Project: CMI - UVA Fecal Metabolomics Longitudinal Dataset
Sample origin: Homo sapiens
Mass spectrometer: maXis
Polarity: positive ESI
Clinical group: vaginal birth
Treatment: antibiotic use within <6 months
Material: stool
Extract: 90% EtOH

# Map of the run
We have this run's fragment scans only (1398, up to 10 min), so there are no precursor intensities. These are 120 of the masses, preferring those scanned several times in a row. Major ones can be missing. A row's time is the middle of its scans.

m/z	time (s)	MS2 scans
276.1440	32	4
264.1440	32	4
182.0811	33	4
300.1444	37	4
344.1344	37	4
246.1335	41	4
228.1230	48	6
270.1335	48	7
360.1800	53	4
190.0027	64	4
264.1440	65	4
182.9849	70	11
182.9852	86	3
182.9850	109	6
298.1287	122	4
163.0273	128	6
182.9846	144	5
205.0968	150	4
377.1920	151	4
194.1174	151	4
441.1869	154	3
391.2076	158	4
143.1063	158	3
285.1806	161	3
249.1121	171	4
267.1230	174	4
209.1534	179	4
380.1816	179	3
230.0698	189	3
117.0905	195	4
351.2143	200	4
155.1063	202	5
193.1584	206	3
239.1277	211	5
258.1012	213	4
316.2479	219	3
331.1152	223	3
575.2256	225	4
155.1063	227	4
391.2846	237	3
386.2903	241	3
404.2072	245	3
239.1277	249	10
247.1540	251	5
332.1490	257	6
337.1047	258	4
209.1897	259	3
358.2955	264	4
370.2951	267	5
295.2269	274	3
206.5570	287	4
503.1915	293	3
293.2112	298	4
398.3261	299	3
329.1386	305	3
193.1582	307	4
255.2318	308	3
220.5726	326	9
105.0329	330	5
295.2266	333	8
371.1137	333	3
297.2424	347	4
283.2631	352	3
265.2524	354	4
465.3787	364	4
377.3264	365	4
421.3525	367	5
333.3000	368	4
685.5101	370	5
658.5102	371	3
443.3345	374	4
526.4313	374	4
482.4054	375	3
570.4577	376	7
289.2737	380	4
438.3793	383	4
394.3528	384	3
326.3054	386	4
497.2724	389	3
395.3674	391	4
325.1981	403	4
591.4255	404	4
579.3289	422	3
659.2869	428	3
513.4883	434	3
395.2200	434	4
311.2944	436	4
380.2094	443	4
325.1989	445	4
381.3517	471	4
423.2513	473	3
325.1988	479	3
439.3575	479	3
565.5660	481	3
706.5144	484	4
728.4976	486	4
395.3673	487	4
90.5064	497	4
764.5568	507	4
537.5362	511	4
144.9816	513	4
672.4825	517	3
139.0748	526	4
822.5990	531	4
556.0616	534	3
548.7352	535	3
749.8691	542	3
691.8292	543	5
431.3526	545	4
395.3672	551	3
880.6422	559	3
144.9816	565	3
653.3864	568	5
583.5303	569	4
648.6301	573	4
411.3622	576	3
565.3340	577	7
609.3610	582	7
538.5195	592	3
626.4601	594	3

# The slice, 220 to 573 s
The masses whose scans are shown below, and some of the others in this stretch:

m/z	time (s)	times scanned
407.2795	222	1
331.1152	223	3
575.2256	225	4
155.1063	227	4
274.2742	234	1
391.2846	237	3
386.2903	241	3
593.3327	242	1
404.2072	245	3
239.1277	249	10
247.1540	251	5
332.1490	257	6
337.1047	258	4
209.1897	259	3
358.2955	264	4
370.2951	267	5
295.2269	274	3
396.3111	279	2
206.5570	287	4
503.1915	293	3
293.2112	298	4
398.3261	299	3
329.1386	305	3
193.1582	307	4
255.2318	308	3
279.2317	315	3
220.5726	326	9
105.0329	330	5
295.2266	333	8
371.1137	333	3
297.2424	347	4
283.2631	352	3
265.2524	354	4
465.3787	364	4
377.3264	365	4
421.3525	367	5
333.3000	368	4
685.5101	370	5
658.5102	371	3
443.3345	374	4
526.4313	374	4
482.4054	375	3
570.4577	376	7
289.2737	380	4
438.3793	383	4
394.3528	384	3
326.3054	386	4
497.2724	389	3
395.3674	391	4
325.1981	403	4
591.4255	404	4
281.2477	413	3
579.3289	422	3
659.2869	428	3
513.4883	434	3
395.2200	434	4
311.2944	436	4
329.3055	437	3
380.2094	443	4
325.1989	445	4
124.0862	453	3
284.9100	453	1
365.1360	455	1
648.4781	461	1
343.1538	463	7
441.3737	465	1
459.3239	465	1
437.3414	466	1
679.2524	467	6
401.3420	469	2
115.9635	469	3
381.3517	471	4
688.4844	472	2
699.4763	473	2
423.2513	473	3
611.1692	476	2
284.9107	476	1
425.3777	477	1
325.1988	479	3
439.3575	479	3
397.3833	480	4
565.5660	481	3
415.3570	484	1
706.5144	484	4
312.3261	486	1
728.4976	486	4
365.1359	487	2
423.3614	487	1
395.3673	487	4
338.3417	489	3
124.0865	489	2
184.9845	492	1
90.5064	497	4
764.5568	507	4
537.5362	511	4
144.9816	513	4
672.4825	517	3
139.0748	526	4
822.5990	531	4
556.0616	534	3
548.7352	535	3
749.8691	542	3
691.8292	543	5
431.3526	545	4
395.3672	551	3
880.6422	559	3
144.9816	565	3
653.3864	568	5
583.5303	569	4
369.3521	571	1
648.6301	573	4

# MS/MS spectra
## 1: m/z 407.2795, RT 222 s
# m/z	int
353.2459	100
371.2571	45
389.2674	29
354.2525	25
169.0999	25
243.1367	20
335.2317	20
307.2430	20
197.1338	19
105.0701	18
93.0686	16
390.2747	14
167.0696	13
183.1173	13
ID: Composition C24H39O5+; not identified further. (p = 1.00). Class: Steroids and steroid derivatives.
Chance of each structure for C24H38O5 [M+H]+: 3-alpha-7-beta-12-keto, CC(CCC(=O)O)C1CCC2C3C(O)CC4CC(O)CCC4(C)C3CC(=O)C12C (7%); 7-Ketodeoxycholic acid, CC(CCC(=O)O)C1CCC2C3C(=O)CC4CC(O)CCC4(C)C3CC(O)C12C (5%); none of these (88%)
Peaks: 93.0686: C7H9+; 105.0701: C8H9+; 167.0696: C9H11O3+; 169.0999: C13H13+; 353.2459: C24H33O2+ (3 H2O lost); 371.2571: C24H35O3+ (2 H2O lost); 389.2674: C24H37O4+ (H2O lost); 390.2747: C24H38O4+•

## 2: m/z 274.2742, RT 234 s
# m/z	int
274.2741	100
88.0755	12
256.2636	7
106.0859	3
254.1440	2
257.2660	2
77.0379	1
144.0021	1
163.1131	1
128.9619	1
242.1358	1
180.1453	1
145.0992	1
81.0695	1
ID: Composition C16H36NO2+; not identified further. (p = 0.99).
Peaks: 81.0695: C6H9+; 88.0755: C4H10NO+; 106.0859: C4H12NO2+; 256.2636: C16H34NO+ (H2O lost); 274.2741: precursor

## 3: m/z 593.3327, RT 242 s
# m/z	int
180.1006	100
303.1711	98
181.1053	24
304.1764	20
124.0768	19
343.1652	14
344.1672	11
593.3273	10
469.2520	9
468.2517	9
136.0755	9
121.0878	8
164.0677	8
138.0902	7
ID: Likely formula C33H44N4O6 ([M+H]+, ion C33H45N4O6+). (p = 0.94).
Chance of each structure for C33H44N4O6 [M+H]+: Urobilinogen, CCC1=C(C)C(Cc2[nH]c(Cc3[nH]c(CC4NC(=O)C(C)=C4CC)c(C)c3CCC(=O)O)c(CCC(=O)O)c2C)NC1=O (47%); CCC1=C(C)C(Cc2[nH]c(Cc3[nH]c(CC4NC(=O)C(CC)=C4C)c(C)c3CCC(=O)O)c(CCC(=O)O)c2C)NC1=O (14%); none of these (39%)
Peaks: 136.0755: C8H10NO+; 138.0902: C8H12NO+; 180.1006: C10H14NO2+; 303.1711: C20H21N3+•; 343.1652: C19H23N2O4+; 344.1672: C14H24N4O6+•; 468.2517: C31H34NO3+; 593.3273: precursor

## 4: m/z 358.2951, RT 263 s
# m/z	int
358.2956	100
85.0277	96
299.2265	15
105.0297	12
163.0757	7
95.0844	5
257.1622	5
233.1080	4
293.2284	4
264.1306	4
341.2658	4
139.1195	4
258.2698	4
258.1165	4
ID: Composition C20H40NO4+; not identified further. (p = 0.96). Class: Fatty Acyls.
Peaks: 85.0277: C4H5O2+; 95.0844: C7H11+; 163.0757: C10H11O2+; 358.2956: precursor

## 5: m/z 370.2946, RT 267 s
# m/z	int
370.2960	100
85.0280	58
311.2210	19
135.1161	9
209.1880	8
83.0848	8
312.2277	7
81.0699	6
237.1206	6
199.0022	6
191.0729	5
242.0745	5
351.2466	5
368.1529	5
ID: Level 3: CAR 14:1 | C21H39NO4 | [M+H]+.
Peaks: 81.0699: C6H9+; 83.0848: C6H11+; 85.0280: C4H5O2+; 135.1161: C10H15+; 311.2210: C18H31O4+ (C3H9N lost); 370.2960: precursor

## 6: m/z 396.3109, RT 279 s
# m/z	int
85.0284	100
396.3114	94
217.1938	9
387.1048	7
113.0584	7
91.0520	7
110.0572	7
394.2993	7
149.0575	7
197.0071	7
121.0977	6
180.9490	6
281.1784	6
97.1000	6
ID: Composition C23H42NO4+; not identified further. (p = 0.96). Class: Fatty Acyls.
Peaks: 85.0284: C4H5O2+; 97.1000: C7H13+; 113.0584: C6H9O2+; 217.1938: C16H25+; 396.3114: precursor

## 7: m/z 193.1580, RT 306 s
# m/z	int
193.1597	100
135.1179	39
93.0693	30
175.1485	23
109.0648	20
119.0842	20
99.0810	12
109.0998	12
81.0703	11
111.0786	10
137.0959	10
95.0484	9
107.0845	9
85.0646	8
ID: Losses from the precursor: C4H8 to 137.0959. Small ions: 137.0959 C9H13O+, 109.0648 C7H9O+, 95.0484 C6H7O+, 93.0693 C7H9+, 85.0646 C5H9O+.

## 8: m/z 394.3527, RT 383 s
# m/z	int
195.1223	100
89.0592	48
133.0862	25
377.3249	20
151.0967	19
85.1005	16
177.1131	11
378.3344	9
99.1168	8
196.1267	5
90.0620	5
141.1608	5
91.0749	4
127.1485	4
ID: Likely formula C21H44O5 ([M+NH4]+, ion C21H48NO5+). (p = 0.92). Class: Organooxygen compounds.
Peaks: 85.1005: C6H13+; 91.0749: C4H11O2+; 99.1168: C7H15+; 127.1485: C9H19+; 151.0967: C6H15O4+; 195.1223: C8H19O5+; 377.3249: C21H45O5+ (NH3 lost)

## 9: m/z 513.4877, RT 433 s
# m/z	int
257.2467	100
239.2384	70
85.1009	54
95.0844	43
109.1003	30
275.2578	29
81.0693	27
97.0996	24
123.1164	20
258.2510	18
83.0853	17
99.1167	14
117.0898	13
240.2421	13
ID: Composition C32H65O4+; not identified further. (p = 1.00).
Peaks: 81.0693: C6H9+; 83.0853: C6H11+; 85.1009: C6H13+; 95.0844: C7H11+; 99.1167: C7H15+; 109.1003: C8H13+; 117.0898: C6H13O2+; 123.1164: C9H15+; 257.2467: C16H33O2+; 275.2578: C16H35O3+

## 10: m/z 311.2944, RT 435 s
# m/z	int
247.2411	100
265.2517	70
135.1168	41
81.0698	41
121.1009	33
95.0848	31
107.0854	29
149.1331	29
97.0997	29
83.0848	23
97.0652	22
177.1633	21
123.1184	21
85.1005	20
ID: Likely formula C20H38O2 ([M+H]+, ion C20H39O2+). (p = 0.95). Class: Fatty Acyls.
Peaks: 81.0698: C6H9+; 83.0848: C6H11+; 85.1005: C6H13+; 95.0848: C7H11+; 97.0652: C6H9O+; 107.0854: C8H11+; 121.1009: C9H13+; 135.1168: C10H15+; 247.2411: C18H31+; 265.2517: C18H33O+ (C2H6O lost)

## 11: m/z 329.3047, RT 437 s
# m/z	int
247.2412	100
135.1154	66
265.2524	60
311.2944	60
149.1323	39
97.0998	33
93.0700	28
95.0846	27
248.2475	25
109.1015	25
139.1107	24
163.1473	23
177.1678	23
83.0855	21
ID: Likely formula C20H40O3 ([M+H]+, ion C20H41O3+). (p = 0.94).
Chance of each structure for C20H40O3 [M+H]+: ethyl 12-hydroxyoctadecanoate, CCCCCCC(O)CCCCCCCCCCC(=O)OCC (9%); ethyl 10-hydroxyoctadecanoate, CCCCCCCCC(O)CCCCCCCCC(=O)OCC (7%); ethyl 9-hydroxyoctadecanoate, CCCCCCCCCC(O)CCCCCCCC(=O)OCC (6%); none of these (78%)
Peaks: 83.0855: C6H11+; 93.0700: C7H9+; 95.0846: C7H11+; 109.1015: C8H13+; 135.1154: C10H15+; 139.1107: C9H15O+; 149.1323: C11H17+; 163.1473: C12H19+; 247.2412: C18H31+; 265.2524: C18H33O+; 311.2944: C20H39O2+ (H2O lost)

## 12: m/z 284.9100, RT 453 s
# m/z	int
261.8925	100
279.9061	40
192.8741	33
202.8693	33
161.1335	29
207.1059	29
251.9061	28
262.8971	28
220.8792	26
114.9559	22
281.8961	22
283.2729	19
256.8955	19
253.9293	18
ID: Reads as inorganic or metal-containing ion. (p = 0.65)

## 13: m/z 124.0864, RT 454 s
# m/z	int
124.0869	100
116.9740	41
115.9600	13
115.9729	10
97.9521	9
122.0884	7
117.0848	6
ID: Reads as inorganic or metal-containing ion. (p = 0.80)

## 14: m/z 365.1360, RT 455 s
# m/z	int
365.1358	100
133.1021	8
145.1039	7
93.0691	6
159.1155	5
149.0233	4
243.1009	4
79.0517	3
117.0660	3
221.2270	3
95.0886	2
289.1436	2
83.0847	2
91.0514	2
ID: Tentative composition C20H22NaO5+.

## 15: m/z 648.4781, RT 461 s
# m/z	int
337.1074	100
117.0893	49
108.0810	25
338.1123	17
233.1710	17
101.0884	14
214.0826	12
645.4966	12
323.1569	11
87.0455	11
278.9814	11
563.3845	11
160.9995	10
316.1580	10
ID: Small ions: 108.0810 C7H10N+.

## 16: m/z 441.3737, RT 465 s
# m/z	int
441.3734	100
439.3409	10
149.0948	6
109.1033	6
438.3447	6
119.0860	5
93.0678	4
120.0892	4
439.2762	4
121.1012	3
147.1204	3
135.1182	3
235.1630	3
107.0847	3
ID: Tentative composition C30H49O2+. This scan alone may not settle the call.

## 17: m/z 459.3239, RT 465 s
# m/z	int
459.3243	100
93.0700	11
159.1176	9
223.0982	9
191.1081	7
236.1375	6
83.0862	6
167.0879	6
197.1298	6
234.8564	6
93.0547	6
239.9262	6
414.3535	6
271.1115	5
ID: Composition C30H44NaO2+; not identified further. This ion alone may not settle the call.

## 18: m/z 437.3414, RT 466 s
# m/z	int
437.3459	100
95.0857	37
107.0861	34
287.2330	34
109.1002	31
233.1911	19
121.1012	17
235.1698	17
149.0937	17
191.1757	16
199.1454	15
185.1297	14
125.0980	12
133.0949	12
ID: Small ions: 121.1012 C9H13+, 109.1002 C8H13+, 95.0857 C7H11+.

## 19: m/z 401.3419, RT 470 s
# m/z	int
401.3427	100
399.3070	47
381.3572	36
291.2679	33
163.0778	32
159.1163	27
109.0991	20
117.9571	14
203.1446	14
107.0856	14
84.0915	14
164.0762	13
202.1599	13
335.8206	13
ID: Small ions: 159.1163 C12H15+, 107.0856 C8H11+.

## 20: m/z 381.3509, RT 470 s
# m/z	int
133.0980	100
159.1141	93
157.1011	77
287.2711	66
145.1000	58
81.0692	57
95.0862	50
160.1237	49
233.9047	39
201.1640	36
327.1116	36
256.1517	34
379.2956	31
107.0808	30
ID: Small ions: 157.1011 C12H13+, 107.0808 C3H11N2O2+, 81.0692 C6H9+.

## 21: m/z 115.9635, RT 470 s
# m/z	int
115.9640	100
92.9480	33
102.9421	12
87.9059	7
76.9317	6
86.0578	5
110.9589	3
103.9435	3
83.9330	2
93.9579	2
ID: Reads as inorganic or metal-containing ion. (p = 0.80)

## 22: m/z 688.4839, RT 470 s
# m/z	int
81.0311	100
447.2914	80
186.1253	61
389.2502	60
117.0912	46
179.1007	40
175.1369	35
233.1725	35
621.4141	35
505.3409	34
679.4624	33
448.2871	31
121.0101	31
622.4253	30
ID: Small ions: 117.0912 C6H13O2+.

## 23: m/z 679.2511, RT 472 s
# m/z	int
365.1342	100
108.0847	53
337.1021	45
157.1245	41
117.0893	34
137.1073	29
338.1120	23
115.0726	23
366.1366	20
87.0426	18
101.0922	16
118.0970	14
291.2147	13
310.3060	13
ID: Tentative composition C36H35N6O8+. (p = 0.57).
Peaks: 118.0970: C4H12N3O+; 137.1073: C8H13N2+; 338.1120: C18H16N3O4+

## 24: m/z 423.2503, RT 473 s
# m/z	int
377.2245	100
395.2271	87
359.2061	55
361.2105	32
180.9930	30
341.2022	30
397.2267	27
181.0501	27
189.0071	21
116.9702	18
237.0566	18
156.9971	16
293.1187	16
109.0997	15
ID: Tentative composition C20H40O7P+. Some main peaks are unassigned, so the spectrum may be mixed.

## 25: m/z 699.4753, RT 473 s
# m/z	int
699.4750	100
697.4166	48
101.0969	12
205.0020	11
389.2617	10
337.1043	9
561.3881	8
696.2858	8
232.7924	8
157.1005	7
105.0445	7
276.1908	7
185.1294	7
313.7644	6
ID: Small ions: 157.1005 C12H13+, 105.0445 C6H5N2+.

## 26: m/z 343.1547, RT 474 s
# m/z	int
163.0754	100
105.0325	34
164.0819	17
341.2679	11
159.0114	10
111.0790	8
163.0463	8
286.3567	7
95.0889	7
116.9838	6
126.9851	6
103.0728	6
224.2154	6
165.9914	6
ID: [M+H]+ of C20H22O5; probably Di(propylene glycol) dibenzoate, CC(COCC(C)OC(=O)c1ccccc1)OC(=O)c1ccccc1 or a near isomer. (p = 0.74).
Chance of each structure for C20H22O5 [M+H]+: Di(propylene glycol) dibenzoate, CC(COCC(C)OC(=O)c1ccccc1)OC(=O)c1ccccc1 (45%); 2-(2-benzoyloxypropoxy)propyl benzoate, CC(COC(=O)c1ccccc1)OCC(C)OC(=O)c1ccccc1 (6%); 3-(3-benzoyloxypropoxy)propyl benzoate, O=C(OCCCOCCCOC(=O)c1ccccc1)c1ccccc1 (4%); none of these (45%)
Peaks: 105.0325: C7H5O+; 163.0754: C10H11O2+; 164.0819: C10H12O2+•

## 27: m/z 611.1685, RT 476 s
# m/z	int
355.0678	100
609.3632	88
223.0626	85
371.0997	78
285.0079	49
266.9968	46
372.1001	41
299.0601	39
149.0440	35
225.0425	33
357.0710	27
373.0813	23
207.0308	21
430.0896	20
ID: Small ions: 149.0440 C5H9O5+.

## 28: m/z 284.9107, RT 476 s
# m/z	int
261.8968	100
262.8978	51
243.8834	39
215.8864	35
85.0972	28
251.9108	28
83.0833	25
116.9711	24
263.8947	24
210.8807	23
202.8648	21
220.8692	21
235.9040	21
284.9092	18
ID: Reads as inorganic or metal-containing ion. (p = 0.65)

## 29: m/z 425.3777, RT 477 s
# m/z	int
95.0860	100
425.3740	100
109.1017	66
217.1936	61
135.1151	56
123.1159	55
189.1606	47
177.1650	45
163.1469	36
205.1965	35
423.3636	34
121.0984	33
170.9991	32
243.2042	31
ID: Composition C30H49O+; not identified further.

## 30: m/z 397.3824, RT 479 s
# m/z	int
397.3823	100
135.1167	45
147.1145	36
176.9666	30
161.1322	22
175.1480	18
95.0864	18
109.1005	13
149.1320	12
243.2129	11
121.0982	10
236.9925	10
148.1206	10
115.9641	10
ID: Composition C29H49+; not identified further.

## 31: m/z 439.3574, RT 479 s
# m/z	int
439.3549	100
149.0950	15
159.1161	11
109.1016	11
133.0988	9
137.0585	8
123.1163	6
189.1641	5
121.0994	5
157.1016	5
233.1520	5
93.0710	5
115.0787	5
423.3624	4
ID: Composition C30H47O2+; not identified further.

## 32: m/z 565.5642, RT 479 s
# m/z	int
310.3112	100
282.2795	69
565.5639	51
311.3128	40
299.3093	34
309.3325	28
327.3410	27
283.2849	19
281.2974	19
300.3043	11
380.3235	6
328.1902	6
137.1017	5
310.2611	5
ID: Tentative composition C36H73N2O2+. This scan alone may not settle the call.

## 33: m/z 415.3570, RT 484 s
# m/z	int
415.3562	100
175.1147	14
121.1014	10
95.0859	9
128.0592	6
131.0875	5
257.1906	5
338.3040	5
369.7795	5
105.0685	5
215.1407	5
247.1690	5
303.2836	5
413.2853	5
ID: Tentative composition C28H47O2+.

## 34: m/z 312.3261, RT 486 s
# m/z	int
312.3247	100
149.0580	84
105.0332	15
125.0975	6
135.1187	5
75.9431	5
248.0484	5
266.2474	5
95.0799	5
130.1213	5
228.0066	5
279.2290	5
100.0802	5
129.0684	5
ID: Composition C20H42NO+; not identified further. This scan alone may not settle the call.

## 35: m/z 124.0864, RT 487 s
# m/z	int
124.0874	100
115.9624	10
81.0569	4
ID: Composition C6H10N3+; not identified further. This scan alone may not settle the call.

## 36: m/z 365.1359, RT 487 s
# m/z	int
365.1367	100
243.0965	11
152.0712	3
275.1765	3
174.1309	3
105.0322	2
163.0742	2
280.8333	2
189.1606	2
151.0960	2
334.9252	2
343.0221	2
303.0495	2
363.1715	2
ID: Tentative composition C20H22NaO5+. This ion alone may not settle the call.

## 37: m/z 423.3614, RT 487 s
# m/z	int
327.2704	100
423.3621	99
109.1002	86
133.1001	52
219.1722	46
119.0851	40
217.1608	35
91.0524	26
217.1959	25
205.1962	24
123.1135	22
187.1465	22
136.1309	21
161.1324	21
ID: Composition C30H47O+; not identified further. This scan alone may not settle the call.

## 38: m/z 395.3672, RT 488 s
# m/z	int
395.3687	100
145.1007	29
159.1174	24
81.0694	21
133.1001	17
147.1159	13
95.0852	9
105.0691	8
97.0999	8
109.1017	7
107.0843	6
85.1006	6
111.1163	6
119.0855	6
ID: Small ions: 147.1159 C11H15+, 145.1007 C11H13+, 133.1001 C10H13+, 119.0855 C9H11+, 111.1163 C8H15+, 105.0691 C8H9+, 95.0852 C7H11+, 85.1006 C6H13+, 81.0694 C6H9+.

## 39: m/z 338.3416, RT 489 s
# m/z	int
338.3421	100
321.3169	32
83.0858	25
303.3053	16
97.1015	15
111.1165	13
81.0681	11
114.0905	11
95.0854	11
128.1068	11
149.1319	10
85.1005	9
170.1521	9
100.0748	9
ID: Composition C22H44NO+; not identified further. (p = 1.00). Class: Fatty Acyls.
Peaks: 83.0858: C6H11+; 85.1005: C6H13+; 95.0854: C7H11+; 97.1015: C7H13+; 100.0748: C5H10NO+; 111.1165: C8H15+; 114.0905: C6H12NO+; 128.1068: C7H14NO+; 149.1319: C11H17+; 338.3421: precursor

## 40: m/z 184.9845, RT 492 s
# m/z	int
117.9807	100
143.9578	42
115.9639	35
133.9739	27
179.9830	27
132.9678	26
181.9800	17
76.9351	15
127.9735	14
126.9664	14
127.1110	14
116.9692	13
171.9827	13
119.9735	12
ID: Reads as inorganic or metal-containing ion. (p = 0.65)

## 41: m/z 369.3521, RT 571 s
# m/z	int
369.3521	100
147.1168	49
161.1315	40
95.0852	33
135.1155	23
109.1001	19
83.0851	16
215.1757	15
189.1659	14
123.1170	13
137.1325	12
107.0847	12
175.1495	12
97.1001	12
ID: Composition C27H45+; not identified further. (p = 1.00). Class: Steroids and steroid derivatives.
Peaks: 83.0851: C6H11+; 95.0852: C7H11+; 97.1001: C7H13+; 107.0847: C8H11+; 109.1001: C8H13+; 123.1170: C9H15+; 135.1155: C10H15+; 137.1325: C10H17+; 147.1168: C11H15+; 161.1315: C12H17+; 369.3521: precursor

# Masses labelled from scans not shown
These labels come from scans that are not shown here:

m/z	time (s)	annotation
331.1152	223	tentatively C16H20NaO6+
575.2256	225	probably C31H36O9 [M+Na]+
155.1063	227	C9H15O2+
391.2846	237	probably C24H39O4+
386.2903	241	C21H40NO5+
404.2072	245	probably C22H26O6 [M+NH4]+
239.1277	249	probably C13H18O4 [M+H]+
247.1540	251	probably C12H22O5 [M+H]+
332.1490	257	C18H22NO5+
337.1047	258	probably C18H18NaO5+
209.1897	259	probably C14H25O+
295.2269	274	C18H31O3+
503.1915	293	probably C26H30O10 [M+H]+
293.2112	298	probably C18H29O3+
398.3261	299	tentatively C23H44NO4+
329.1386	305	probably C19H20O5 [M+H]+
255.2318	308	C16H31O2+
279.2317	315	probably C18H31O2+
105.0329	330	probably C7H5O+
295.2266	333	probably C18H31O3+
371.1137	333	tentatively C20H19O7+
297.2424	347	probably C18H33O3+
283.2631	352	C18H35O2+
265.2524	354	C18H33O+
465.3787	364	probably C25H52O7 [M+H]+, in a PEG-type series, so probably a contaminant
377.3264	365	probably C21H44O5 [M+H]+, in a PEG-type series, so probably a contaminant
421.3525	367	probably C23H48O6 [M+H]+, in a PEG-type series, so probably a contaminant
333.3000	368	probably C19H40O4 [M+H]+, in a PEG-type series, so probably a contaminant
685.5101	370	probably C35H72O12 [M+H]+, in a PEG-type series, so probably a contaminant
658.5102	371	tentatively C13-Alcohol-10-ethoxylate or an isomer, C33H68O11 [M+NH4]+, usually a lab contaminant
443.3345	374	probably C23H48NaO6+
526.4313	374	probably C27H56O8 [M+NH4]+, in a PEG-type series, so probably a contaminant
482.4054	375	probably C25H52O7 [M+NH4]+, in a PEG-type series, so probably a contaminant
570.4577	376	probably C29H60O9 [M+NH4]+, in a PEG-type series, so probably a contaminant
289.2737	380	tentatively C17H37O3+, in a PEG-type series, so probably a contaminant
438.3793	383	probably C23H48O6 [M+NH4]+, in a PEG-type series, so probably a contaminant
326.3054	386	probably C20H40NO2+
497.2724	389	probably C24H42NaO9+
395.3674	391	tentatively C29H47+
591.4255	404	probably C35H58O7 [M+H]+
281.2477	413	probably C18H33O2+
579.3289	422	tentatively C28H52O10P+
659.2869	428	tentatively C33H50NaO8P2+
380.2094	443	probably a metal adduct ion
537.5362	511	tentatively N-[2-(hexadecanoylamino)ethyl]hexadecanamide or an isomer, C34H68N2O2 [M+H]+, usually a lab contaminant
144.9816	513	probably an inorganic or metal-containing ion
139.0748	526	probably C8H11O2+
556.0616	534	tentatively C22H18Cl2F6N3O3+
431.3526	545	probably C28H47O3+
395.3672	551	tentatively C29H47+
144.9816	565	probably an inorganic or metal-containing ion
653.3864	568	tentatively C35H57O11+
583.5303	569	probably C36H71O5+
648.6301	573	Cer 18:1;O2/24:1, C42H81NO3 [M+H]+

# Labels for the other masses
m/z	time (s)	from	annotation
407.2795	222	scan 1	C24H39O5+
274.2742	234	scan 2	C16H36NO2+
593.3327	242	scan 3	probably C33H44N4O6 [M+H]+
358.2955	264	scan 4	C20H40NO4+
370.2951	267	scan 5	CAR 14:1, C21H39NO4 [M+H]+
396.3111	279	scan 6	C23H42NO4+
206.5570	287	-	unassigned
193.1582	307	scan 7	unassigned
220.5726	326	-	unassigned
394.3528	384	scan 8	probably C21H44O5 [M+NH4]+, in a PEG-type series, so probably a contaminant
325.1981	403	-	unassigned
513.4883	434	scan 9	C32H65O4+
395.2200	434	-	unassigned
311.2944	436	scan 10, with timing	probably [M+H-H2O]+ of the molecule that gives 329.3055 (C20H40O3)
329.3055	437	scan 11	probably C20H40O3 [M+H]+
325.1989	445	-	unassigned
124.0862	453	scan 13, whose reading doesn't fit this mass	unassigned
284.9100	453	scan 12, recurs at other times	probably an inorganic or metal-containing ion (perhaps background, or a peak's tail)
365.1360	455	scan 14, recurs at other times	tentatively C20H22NaO5+ (perhaps background, or a peak's tail)
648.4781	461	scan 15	unassigned
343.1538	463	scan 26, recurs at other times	likely Di(propylene glycol) dibenzoate or an isomer, C20H22O5 [M+H]+, usually a lab contaminant (perhaps background, or a peak's tail)
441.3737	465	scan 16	tentatively C30H49O2+
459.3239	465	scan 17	probably C30H44NaO2+
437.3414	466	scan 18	unassigned
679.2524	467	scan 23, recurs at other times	tentatively C36H35N6O8+ (perhaps background, or a peak's tail)
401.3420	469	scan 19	unassigned
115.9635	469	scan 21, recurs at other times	probably an inorganic or metal-containing ion (perhaps background, or a peak's tail)
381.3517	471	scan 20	unassigned
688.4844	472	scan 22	unassigned
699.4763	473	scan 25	unassigned
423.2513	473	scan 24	tentatively C20H40O7P+ (the spectrum may be mixed)
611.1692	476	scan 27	unassigned
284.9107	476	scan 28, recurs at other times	probably an inorganic or metal-containing ion (perhaps background, or a peak's tail)
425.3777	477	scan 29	probably C30H49O+
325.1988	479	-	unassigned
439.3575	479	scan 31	probably C30H47O2+
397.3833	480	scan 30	probably C29H49+
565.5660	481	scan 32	tentatively C36H73N2O2+
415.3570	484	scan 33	tentatively C28H47O2+
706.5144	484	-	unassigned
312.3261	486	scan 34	probably C20H42NO+
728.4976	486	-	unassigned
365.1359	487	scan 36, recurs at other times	tentatively C20H22NaO5+ (perhaps background, or a peak's tail)
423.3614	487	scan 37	probably C30H47O+
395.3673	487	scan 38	unassigned
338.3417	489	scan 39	C22H44NO+
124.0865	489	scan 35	probably C6H10N3+
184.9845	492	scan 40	probably an inorganic or metal-containing ion
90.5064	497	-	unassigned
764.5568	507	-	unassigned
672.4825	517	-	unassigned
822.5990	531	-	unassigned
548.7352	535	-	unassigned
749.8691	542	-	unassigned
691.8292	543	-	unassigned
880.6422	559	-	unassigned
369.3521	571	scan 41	C27H45+

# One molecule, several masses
- At 437 s, 2 masses probably come from one molecule, C20H40O3: 329.3055 [M+H]+ and 311.2944 [M+H-H2O]+.